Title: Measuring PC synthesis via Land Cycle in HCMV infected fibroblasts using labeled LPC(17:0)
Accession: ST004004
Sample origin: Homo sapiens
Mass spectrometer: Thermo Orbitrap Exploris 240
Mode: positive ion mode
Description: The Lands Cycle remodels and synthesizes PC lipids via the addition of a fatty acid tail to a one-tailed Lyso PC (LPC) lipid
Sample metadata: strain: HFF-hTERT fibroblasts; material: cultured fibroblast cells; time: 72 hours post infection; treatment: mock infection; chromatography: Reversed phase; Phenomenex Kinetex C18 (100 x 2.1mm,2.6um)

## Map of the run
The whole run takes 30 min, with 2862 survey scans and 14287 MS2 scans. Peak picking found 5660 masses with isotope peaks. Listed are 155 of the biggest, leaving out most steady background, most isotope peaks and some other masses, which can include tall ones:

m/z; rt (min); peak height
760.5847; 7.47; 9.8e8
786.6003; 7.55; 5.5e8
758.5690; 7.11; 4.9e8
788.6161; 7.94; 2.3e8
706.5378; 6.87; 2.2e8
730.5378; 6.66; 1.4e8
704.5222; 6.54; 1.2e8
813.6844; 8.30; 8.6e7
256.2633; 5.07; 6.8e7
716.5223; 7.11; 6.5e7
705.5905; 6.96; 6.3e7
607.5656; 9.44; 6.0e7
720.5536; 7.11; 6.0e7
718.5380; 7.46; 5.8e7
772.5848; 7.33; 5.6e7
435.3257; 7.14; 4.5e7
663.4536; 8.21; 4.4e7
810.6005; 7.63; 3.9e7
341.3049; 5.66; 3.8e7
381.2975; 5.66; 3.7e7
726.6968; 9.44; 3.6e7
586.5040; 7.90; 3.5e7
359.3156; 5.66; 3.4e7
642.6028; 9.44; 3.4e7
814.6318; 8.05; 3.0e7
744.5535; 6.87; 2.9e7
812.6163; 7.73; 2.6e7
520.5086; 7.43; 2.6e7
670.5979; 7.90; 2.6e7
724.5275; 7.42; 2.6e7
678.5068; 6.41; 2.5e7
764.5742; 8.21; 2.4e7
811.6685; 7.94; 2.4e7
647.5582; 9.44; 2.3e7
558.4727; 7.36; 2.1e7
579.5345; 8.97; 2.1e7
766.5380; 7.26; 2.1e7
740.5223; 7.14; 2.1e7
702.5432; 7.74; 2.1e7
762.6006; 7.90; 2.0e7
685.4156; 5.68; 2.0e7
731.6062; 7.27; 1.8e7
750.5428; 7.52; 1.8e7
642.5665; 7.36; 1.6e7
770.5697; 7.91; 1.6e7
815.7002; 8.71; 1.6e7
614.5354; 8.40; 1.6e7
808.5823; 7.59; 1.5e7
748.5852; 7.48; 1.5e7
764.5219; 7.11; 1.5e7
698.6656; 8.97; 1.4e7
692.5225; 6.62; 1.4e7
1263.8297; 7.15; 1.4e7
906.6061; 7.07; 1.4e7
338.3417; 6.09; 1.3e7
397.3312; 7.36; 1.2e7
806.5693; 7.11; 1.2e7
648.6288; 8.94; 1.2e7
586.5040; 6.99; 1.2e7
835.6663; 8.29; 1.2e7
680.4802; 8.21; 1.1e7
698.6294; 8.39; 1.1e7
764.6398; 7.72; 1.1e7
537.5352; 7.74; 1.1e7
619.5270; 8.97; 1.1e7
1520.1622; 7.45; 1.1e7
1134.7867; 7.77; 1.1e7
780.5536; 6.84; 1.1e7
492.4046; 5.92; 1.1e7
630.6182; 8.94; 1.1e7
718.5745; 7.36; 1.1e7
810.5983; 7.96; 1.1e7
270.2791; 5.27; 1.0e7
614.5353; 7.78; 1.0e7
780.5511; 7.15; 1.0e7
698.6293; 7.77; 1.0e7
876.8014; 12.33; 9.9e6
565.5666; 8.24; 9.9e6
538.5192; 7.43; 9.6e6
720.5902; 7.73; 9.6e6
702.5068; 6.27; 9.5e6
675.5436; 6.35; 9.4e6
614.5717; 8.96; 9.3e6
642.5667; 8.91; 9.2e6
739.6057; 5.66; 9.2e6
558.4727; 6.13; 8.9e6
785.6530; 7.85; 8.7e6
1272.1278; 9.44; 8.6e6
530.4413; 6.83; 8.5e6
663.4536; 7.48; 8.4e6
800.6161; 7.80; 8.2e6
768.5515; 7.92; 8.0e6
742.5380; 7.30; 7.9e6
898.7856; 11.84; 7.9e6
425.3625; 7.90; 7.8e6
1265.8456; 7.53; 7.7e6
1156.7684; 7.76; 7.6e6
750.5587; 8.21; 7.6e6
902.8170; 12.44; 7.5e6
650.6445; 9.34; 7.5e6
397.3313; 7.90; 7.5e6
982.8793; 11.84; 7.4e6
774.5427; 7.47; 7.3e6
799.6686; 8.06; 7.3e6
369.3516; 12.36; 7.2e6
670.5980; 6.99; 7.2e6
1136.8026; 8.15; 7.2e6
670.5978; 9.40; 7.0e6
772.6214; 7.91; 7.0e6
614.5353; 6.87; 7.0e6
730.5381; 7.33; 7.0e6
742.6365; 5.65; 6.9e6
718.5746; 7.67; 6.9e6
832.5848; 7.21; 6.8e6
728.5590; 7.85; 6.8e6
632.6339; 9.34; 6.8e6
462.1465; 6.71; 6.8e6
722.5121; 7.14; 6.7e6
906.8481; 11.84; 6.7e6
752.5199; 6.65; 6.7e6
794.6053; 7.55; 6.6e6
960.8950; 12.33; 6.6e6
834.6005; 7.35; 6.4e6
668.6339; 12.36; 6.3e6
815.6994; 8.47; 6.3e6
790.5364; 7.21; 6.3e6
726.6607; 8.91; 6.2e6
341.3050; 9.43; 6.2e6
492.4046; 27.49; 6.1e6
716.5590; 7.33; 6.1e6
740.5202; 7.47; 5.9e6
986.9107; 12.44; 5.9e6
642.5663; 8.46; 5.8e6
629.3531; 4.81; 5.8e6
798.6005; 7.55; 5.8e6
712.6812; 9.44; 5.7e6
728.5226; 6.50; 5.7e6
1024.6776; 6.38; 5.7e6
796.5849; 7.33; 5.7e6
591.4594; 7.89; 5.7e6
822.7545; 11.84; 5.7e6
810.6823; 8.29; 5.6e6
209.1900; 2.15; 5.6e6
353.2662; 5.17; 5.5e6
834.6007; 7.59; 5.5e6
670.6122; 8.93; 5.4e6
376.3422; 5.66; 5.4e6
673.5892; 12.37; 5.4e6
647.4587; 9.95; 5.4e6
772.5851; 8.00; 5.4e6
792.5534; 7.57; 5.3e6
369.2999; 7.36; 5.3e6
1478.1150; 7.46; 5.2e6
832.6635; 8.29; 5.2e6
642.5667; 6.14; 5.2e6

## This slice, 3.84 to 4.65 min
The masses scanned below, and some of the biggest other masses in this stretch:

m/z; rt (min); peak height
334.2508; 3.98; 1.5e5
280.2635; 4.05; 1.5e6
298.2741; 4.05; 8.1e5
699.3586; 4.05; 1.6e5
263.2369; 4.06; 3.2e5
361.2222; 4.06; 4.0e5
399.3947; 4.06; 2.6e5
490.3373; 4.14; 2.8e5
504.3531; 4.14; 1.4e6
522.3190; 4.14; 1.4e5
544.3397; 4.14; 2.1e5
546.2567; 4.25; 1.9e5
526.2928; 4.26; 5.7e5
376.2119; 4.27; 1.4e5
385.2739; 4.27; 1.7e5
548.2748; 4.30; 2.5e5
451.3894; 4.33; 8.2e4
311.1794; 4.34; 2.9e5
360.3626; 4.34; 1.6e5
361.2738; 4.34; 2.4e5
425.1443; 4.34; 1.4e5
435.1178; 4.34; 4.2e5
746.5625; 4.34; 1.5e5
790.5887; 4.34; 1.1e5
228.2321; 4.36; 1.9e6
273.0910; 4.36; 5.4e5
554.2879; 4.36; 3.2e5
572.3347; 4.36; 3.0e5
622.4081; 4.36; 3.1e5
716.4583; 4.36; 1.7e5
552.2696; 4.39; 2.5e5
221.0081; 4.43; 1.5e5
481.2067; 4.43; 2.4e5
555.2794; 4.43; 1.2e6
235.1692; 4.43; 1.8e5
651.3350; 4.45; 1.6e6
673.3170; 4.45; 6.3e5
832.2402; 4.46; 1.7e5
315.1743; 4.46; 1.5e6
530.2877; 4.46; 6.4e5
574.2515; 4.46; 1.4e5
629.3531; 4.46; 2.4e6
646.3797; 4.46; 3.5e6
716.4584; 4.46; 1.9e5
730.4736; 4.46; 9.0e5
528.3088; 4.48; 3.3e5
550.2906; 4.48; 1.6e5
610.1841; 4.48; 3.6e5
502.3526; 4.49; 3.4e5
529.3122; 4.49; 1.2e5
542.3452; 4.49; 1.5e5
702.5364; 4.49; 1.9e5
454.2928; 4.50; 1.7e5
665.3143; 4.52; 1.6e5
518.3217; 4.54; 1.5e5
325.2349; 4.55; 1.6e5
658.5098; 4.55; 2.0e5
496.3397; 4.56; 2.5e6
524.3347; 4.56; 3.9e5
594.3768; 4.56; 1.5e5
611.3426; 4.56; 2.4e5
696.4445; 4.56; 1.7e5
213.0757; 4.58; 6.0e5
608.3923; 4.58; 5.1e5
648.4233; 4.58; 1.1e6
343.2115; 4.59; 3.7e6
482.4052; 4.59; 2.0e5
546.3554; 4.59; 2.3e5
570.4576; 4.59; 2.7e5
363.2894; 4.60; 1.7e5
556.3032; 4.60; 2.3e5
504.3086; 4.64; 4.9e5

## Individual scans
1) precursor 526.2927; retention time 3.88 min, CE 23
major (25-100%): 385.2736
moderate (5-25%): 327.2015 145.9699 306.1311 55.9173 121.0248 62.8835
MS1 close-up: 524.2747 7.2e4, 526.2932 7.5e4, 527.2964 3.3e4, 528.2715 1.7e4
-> Fragments are those of a lysophosphatidylethanolamine. Mass fits LPE 22:6, C27H44NO7P, as [M+H]+. The chain is known only by its carbons and double bonds.
Annotated peaks: 385.2736 C25H37O3+

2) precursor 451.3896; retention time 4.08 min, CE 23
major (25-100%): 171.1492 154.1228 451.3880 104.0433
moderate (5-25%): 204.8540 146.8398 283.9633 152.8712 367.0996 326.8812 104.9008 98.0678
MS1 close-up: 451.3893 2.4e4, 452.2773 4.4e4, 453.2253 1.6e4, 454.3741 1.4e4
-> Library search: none. Tentative formulas, best first: C27H51N2O3+, score 0.19.

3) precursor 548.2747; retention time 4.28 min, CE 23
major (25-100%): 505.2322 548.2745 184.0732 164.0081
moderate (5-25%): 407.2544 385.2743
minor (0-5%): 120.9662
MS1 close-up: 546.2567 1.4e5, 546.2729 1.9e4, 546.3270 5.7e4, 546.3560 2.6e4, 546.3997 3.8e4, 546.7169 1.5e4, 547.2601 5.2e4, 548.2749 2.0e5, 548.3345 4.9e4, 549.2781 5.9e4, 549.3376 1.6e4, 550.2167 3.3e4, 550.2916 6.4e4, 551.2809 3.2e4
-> This mass peaks at the same time as that of scan 1, and together they fit one molecule, C27H44NO7P, as [M+H]+ there and [M+Na]+ here. So this ion is probably C27H44NNaO7P+.
Annotated peaks: 548.2745 C27H44NNaO7P+ (precursor) | 505.2322 C25H39NaO7P+ (C2H5N lost) | 407.2544 C25H36NaO3+ | 385.2743 C25H37O3+ | 164.0081 C2H8NNaO4P+

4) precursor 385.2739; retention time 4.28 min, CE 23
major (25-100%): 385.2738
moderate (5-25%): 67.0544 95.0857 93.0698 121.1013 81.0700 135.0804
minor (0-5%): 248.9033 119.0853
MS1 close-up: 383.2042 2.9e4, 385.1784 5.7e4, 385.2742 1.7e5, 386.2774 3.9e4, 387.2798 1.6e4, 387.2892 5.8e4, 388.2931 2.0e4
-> This mass peaks at the same time as that of scan 1, whose fragments include this mass, so it may be a piece formed before the scan. From this scan alone: Best ion formula, uncertain: C25H37O3+. (p = 0.88).
Annotated peaks: 385.2738 C25H37O3+ (precursor) | 135.0804 C9H11O+ | 121.1013 C9H13+ | 119.0853 C9H11+ | 95.0857 C7H11+ | 93.0698 C7H9+ | 81.0700 C6H9+ | 67.0544 C5H7+

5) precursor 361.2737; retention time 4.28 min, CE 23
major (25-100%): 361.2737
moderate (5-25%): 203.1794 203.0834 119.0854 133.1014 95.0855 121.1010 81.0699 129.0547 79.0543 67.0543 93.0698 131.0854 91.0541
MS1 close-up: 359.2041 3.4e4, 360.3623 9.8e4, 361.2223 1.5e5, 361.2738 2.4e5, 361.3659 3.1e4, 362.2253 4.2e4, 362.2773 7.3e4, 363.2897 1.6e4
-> Ion formula C23H37O3+; adduct and structure open. (p = 1.00).
Annotated peaks: 361.2737 C23H37O3+ (precursor) | 203.1794 C15H23+ | 133.1014 C10H13+ | 131.0854 C10H11+ | 129.0547 C6H9O3+ | 121.1010 C9H13+ | 119.0854 C9H11+ | 95.0855 C7H11+ | 93.0698 C7H9+ | 91.0541 C7H7+ | 81.0699 C6H9+ | 79.0543 C6H7+ | 67.0543 C5H7+

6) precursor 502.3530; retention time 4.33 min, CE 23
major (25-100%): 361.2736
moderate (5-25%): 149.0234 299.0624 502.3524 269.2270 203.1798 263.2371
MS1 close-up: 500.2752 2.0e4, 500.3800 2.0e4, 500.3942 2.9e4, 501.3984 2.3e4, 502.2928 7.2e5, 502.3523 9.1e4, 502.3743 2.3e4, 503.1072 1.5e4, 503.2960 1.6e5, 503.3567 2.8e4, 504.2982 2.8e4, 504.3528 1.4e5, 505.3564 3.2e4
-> Likely siloxane background ion. A better scan would help confirm this. (p = 0.93) The spectrum may be mixed.

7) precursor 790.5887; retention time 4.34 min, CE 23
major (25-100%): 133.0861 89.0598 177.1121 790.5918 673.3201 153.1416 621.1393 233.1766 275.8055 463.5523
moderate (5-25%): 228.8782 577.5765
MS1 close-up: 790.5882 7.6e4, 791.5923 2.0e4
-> Best ion formula, uncertain: C39H84NO14+. (p = 0.57).
Annotated peaks: 790.5918 C39H84NO14+ (precursor) | 233.1766 C15H23NO+• | 177.1121 C8H17O4+ | 133.0861 C6H13O3+ | 89.0598 C4H9O2+

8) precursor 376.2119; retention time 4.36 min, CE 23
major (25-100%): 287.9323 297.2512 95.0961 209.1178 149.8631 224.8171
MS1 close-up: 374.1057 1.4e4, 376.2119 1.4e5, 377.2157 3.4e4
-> Best ion formula, uncertain: C21H30NO5+. This ion alone may not settle the call. Much of the strong signal is not assigned to this ion.

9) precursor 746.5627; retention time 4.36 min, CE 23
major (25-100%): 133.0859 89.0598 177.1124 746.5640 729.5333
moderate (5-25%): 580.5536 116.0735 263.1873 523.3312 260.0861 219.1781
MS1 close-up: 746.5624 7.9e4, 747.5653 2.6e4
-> [M+NH4]+ of C37H76O13; a weak lead is CCCCCCCCCCCCCOCCOCCOCCOCCOCCOCCOCCOCCOCCOCCOCCOCCO or something close to it. (p = 0.52).
Annotated peaks: 746.5640 C37H80NO13+ (precursor) | 263.1873 C16H25NO2+• | 177.1124 C8H17O4+ | 133.0859 C6H13O3+ | 89.0598 C4H9O2+
Possible structures for C37H76O13 [M+NH4]+ (probability): CCCCCCCCCCCCCOCCOCCOCCOCCOCCOCCOCCOCCOCCOCCOCCOCCO (44%) | not listed (56%)

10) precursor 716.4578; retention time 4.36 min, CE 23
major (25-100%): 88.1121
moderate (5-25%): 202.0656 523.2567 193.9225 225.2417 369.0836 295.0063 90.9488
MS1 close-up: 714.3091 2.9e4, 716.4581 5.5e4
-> Best ion formula, uncertain: C37H66NO12+. A better scan would help confirm this. (p = 0.78).
Annotated peaks: 202.0656 C15H8N+ | 88.1121 C5H14N+

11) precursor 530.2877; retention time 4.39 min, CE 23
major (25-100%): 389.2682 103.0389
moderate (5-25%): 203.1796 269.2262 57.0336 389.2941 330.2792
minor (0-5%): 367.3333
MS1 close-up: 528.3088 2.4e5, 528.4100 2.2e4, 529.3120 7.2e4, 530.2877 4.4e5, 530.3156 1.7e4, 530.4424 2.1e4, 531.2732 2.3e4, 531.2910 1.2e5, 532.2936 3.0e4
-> Ion formula C26H45NO8P+; adduct and structure open. (p = 0.97).
Annotated peaks: 389.2682 C24H37O4+ | 330.2792 C22H36NO+ | 269.2262 C20H29+ | 203.1796 C15H23+ | 103.0389 C4H7O3+ | 57.0336 C3H5O+

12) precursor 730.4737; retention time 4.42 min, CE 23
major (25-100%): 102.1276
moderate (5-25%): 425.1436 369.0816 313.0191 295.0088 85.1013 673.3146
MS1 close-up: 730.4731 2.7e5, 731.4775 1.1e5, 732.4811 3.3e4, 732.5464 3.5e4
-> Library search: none. Tentative formulas, best first: C38H68NO12+, score 0.89. Under C38H68NO12+: peaks explained: 369.0816 C16H17O10+, 313.0191 C12H9O10+, 295.0088 C12H7O9+, 102.1276 C6H16N+, 85.1013 C6H13+.

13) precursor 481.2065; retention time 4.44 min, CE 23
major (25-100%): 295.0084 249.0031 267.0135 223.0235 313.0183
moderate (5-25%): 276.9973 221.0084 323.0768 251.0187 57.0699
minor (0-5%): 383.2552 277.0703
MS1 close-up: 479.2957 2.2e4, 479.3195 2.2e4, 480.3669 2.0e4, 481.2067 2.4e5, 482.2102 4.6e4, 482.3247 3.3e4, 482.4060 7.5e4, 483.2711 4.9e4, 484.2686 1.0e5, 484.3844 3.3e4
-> Ion formula C24H33O10+; adduct and structure open. (p = 0.94).
Annotated peaks: 323.0768 C15H15O8+ | 313.0183 C12H9O10+ | 295.0084 C12H7O9+ | 277.0703 C14H13O6+ | 267.0135 C11H7O8+ | 251.0187 C11H7O7+ | 223.0235 C10H7O6+ | 57.0699 C4H9+

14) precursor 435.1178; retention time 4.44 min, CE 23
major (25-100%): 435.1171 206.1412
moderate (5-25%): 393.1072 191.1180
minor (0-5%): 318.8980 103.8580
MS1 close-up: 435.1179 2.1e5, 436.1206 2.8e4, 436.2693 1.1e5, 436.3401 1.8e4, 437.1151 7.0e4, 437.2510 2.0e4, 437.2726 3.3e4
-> [M+H]+ of C18H19ClN6O5, probably CCN(CC)c1ccc(N=Nc2c(Cl)cc([N+](=O)[O-])cc2[N+](=O)[O-])c(NC(C)=O)c1. (p = 0.79).
Annotated peaks: 435.1171 C18H20ClN6O5+ (precursor) | 393.1072 C16H18ClN6O4+ (C2H2O lost) | 206.1412 C12H18N2O+• | 191.1180 C11H15N2O+
Possible structures for C18H19ClN6O5 [M+H]+ (probability): CCN(CC)c1ccc(N=Nc2c(Cl)cc([N+](=O)[O-])cc2[N+](=O)[O-])c(NC(C)=O)c1 (79%) | not listed (21%)

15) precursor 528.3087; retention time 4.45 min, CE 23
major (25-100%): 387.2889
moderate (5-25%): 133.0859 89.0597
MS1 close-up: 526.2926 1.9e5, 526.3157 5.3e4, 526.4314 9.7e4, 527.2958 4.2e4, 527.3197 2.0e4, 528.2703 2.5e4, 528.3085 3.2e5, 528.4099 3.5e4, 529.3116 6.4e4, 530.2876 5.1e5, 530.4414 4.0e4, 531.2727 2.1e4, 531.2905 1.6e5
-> lysophosphatidylethanolamine; LPE 22:5; C27H46NO7P; [M+H]+.
Annotated peaks: 387.2889 C25H39O3+

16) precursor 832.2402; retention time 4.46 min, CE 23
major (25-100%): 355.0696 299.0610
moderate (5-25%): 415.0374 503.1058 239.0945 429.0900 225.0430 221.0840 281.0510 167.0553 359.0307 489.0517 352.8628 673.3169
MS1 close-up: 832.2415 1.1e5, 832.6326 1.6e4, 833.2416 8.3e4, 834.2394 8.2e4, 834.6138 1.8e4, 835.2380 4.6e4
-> Likely siloxane background ion. A better scan would help confirm this. (p = 0.93)

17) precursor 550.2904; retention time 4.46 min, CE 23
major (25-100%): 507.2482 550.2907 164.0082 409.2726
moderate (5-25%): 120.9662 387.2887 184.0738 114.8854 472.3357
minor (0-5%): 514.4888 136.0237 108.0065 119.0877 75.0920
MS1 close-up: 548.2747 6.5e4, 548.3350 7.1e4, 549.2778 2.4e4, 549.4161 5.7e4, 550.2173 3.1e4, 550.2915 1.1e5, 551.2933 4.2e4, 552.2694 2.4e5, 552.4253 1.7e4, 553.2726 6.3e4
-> Elutes with scan 15, and the two masses fit one molecule, C27H46NO7P, as [M+H]+ there and [M+Na]+ here. That would make the ion C27H46NNaO7P+.
Annotated peaks: 550.2907 C27H46NNaO7P+ (precursor) | 507.2482 C25H41NaO7P+ (C2H5N lost) | 387.2887 C25H39O3+ | 164.0082 C2H8NNaO4P+ | 108.0065 C3H3NNaO2+

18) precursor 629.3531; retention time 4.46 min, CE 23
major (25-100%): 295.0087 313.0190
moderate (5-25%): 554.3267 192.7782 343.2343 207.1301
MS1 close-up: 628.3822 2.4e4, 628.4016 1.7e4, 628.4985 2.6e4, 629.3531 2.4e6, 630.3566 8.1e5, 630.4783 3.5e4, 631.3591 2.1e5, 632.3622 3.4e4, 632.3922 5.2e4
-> Best ion formula, uncertain: C32H53O12+. This ion alone may not settle the call. (p = 0.74).
Annotated peaks: 313.0190 C12H9O10+ | 295.0087 C12H7O9+

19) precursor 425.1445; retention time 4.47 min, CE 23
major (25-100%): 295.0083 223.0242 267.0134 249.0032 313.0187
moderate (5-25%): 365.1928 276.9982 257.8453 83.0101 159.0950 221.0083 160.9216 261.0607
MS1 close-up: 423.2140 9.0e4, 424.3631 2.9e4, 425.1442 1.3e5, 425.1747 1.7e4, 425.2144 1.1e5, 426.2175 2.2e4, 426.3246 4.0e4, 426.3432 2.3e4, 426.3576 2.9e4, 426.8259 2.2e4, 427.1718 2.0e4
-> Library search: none. Tentative formulas, best first: C20H25O10+, score 0.90. Under C20H25O10+: assigned ions: 313.0187 C12H9O10+, 295.0083 C12H7O9+, 267.0134 C11H7O8+, 261.0607 C10H13O8+, 223.0242 C10H7O6+.

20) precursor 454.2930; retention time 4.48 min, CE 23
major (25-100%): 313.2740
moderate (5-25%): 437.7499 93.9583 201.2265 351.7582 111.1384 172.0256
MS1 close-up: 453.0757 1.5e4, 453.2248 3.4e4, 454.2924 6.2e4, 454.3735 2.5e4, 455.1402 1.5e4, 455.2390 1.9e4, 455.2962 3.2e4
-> lysophosphatidylethanolamine; LPE 16:0; C21H44NO7P; [M+H]+.
Annotated peaks: 313.2740 C19H37O3+

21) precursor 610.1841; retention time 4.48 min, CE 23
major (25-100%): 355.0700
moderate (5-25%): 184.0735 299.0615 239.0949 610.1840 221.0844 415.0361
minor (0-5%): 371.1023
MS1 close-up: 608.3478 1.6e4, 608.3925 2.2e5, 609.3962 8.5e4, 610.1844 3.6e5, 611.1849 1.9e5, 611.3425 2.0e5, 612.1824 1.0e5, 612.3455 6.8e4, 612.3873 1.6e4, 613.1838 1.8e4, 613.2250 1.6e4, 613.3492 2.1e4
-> Likely siloxane background ion. (p = 0.95)

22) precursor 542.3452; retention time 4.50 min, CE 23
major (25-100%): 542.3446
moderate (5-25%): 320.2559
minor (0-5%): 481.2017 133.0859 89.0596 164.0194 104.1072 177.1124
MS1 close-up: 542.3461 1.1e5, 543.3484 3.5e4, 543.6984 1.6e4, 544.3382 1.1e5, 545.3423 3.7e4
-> Best ion formula, uncertain: C25H53NO9P+. This ion alone may not settle the call. (p = 0.52).
Annotated peaks: 542.3446 C25H53NO9P+ (precursor) | 177.1124 C8H17O4+ | 164.0194 C4H6NO6+ | 133.0859 C6H13O3+ | 104.1072 C5H14NO+ | 89.0596 C4H9O2+

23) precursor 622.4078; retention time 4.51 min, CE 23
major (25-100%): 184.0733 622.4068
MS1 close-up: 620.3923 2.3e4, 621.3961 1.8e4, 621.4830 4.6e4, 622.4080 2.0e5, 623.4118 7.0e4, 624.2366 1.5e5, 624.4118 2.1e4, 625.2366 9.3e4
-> Probably PC 23:1;O, C31H60NO9P, as [M+H]+. (p = 0.82).
Annotated peaks: 622.4068 C31H61NO9P+ (precursor) | 184.0733 C5H15NO4P+

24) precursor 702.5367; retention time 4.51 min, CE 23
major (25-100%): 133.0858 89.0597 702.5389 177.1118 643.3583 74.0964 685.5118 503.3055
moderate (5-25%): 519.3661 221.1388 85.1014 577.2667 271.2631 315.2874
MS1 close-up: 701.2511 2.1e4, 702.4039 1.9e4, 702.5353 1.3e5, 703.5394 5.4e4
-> Best ion formula, uncertain: C35H76NO12+. (p = 0.55).
Annotated peaks: 702.5389 C35H76NO12+ (precursor) | 503.3055 C22H47O12+ | 271.2631 C17H35O2+ | 221.1388 C10H21O5+ | 177.1118 C8H17O4+ | 133.0858 C6H13O3+ | 89.0597 C4H9O2+ | 85.1014 C6H13+

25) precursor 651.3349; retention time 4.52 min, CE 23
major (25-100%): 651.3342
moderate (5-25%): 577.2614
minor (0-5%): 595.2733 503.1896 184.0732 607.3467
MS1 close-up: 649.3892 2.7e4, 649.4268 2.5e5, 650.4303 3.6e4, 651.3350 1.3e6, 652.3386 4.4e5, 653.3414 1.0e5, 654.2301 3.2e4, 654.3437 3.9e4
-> Elutes with scan 18, and the two masses fit one molecule, C32H52O12, as [M+H]+ there and [M+Na]+ here. So this ion is probably C32H52NaO12+.
Annotated peaks: 651.3342 C32H52NaO12+ (precursor) | 607.3467 C31H52NaO10+ (CO2 lost) | 595.2733 C28H44NaO12+ (C4H8 lost) | 577.2614 C28H42NaO11+ (C4H10O lost)

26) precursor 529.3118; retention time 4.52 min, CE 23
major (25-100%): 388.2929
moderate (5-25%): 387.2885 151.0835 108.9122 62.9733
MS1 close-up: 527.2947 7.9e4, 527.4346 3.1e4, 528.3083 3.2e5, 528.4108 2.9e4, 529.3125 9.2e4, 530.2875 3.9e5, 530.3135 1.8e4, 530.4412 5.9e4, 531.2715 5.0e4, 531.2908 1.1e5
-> Best ion formula, uncertain: C27H47NO7P+. The selected precursor is its M+1 isotope peak.

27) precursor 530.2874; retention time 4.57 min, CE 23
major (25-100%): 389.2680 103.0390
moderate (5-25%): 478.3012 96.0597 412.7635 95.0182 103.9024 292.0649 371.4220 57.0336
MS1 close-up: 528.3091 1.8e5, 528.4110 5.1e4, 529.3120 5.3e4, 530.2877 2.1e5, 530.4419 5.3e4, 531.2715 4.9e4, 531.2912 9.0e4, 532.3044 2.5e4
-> Best ion formula, uncertain: C26H45NO8P+. A better scan would help confirm this. (p = 0.79).
Annotated peaks: 389.2680 C24H37O4+ | 103.0390 C4H7O3+ | 57.0336 C3H5O+

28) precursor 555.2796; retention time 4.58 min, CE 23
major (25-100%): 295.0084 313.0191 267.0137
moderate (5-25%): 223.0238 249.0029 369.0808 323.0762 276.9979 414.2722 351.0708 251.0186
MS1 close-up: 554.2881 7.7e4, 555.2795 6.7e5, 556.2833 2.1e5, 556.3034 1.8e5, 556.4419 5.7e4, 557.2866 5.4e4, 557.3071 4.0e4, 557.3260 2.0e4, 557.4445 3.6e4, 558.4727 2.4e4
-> Best ion formula, uncertain: C28H43O11+. (p = 0.53).
Annotated peaks: 369.0808 C16H17O10+ | 323.0762 C15H15O8+ | 313.0191 C12H9O10+ | 295.0084 C12H7O9+ | 267.0137 C11H7O8+ | 251.0186 C11H7O7+ | 223.0238 C10H7O6+

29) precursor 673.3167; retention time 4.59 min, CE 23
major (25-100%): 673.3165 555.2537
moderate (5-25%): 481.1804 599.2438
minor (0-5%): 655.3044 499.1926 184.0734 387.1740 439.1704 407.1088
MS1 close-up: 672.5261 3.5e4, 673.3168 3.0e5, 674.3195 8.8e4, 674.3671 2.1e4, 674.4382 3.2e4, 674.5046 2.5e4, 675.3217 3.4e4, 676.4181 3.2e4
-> Elutes with scan 18, and the two masses fit one molecule, C32H52O12, as [M+H]+ there and [M+2Na-H]+ here. Going by this scan only: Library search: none. Tentative formulas, best first: C38H50NaO7S+, score 0.32.

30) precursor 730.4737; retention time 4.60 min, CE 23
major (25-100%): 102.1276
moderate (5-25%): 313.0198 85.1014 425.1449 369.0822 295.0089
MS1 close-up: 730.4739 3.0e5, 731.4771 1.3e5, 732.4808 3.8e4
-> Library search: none. Tentative formulas, best first: C38H68NO12+, score 0.85. Under C38H68NO12+: fragment formulas: 369.0822 C16H17O10+, 313.0198 C12H9O10+, 295.0089 C12H7O9+, 102.1276 C6H16N+, 85.1014 C6H13+.

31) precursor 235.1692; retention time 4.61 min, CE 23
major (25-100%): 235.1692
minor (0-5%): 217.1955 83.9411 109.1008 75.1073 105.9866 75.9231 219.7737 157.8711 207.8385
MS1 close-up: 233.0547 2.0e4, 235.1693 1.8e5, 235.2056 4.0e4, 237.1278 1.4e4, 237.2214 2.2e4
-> Ion formula C15H23O2+; adduct and structure open. A better scan would help confirm this.

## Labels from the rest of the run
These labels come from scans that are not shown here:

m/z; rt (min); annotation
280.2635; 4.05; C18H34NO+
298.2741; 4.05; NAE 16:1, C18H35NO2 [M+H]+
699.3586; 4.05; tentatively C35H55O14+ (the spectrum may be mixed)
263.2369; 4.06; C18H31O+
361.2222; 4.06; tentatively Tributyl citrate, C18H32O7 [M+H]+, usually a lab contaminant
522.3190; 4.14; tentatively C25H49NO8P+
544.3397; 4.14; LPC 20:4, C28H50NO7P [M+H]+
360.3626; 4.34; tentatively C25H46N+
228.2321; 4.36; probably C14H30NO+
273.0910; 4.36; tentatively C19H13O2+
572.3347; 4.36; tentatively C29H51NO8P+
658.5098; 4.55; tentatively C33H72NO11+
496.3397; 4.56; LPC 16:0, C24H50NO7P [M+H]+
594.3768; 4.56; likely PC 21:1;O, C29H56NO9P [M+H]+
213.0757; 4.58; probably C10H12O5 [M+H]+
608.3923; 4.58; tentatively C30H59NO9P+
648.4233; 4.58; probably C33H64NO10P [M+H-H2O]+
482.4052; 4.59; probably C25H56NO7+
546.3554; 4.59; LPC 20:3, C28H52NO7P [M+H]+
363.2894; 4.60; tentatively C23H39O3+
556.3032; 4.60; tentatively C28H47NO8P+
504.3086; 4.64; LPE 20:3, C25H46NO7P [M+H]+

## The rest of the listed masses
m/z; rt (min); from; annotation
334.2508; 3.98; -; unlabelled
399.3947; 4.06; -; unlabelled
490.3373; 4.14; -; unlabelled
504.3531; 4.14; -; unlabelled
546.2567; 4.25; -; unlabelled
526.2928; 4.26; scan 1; LPE 22:6, C27H44NO7P [M+H]+
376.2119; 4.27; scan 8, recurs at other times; tentatively C21H30NO5+ (the spectrum may be mixed) (perhaps background, or a peak's tail)
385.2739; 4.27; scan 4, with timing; C25H37O3+, probably an in-source fragment of the molecule that gives 526.2928 (LPE 22:6)
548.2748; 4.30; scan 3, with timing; probably [M+Na]+ of the molecule that gives 526.2928 (LPE 22:6)
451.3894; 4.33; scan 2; unlabelled
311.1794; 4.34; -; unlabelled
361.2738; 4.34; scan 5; C23H37O3+
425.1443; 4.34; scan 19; unlabelled
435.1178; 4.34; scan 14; likely CCN(CC)c1ccc(N=Nc2c(Cl)cc([N+](=O)[O-])cc2[N+](=O)[O-])c(NC(C)=O)c1, C18H19ClN6O5 [M+H]+, usually a lab contaminant
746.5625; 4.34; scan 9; tentatively CCCCCCCCCCCCCOCCOCCOCCOCCOCCOCCOCCOCCOCCOCCOCCOCCO or an isomer, C37H76O13 [M+NH4]+, usually a lab contaminant
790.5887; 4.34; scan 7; tentatively C39H84NO14+
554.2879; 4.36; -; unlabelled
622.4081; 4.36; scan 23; likely PC 23:1;O, C31H60NO9P [M+H]+
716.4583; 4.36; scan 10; tentatively C37H66NO12+
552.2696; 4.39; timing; probably [M+Na]+ of the molecule that gives 530.2877 (C26H44NO8P)
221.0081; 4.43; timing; probably an in-source fragment of the molecule that gives 481.2067 (C24H33O10+)
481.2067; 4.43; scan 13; C24H33O10+
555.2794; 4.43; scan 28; tentatively C28H43O11+
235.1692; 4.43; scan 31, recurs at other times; probably C15H23O2+ (perhaps background, or a peak's tail)
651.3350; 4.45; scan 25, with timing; probably [M+Na]+ of the molecule that gives 629.3531 (tentatively C32H52O12)
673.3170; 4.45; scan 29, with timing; probably [M+2Na-H]+ of the molecule that gives 629.3531 (tentatively C32H52O12)
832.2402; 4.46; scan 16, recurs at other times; probably a siloxane background ion (perhaps background, or a peak's tail)
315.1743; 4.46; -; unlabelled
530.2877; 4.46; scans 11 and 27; C26H45NO8P+, which with 552.2696 and 574.2515 fits [M+H]+ of C26H44NO8P
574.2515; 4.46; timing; probably [M+2Na-H]+ of the molecule that gives 530.2877 (C26H44NO8P)
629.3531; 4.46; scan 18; tentatively C32H53O12+, which with 651.3350, 646.3797 and 673.3170 fits [M+H]+ of C32H52O12
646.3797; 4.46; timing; probably [M+NH4]+ of the molecule that gives 629.3531 (tentatively C32H52O12)
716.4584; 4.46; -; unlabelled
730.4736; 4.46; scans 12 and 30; unlabelled
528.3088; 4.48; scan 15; LPE 22:5, C27H46NO7P [M+H]+
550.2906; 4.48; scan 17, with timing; probably [M+Na]+ of the molecule that gives 528.3088 (LPE 22:5)
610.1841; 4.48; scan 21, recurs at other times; probably a siloxane background ion (perhaps background, or a peak's tail)
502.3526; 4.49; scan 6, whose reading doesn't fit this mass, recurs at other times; unlabelled (perhaps background, or a peak's tail)
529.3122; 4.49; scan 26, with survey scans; probably an isotope peak of 528.3088
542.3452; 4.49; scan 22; tentatively C25H53NO9P+
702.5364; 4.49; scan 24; tentatively C35H76NO12+
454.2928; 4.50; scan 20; LPE 16:0, C21H44NO7P [M+H]+
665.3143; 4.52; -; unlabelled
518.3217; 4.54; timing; probably [M+Na]+ of the molecule that gives 496.3397 (LPC 16:0)
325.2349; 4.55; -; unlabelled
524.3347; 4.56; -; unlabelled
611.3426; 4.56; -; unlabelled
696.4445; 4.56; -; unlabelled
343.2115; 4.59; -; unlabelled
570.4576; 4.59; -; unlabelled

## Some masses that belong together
- At 4.26 min, 3 masses probably come from one molecule, LPE 22:6 (C27H44NO7P): 526.2928 [M+H]+, 548.2748 [M+Na]+ and 385.2739 fragment.
- At 4.46 min, 4 masses probably come from one molecule, C32H52O12: 629.3531 [M+H]+, 651.3350 [M+Na]+, 646.3797 [M+NH4]+ and 673.3170 [M+2Na-H]+.
- At 4.46 min, 3 masses probably come from one molecule, C26H44NO8P: 530.2877 [M+H]+, 552.2696 [M+Na]+ and 574.2515 [M+2Na-H]+.
- At 4.48 min, 2 masses probably come from one molecule, LPE 22:5 (C27H46NO7P): 528.3088 [M+H]+ and 550.2906 [M+Na]+.
- At 4.56 min, 2 masses probably come from one molecule, LPC 16:0 (C24H50NO7P): 496.3397 [M+H]+ and 518.3217 [M+Na]+.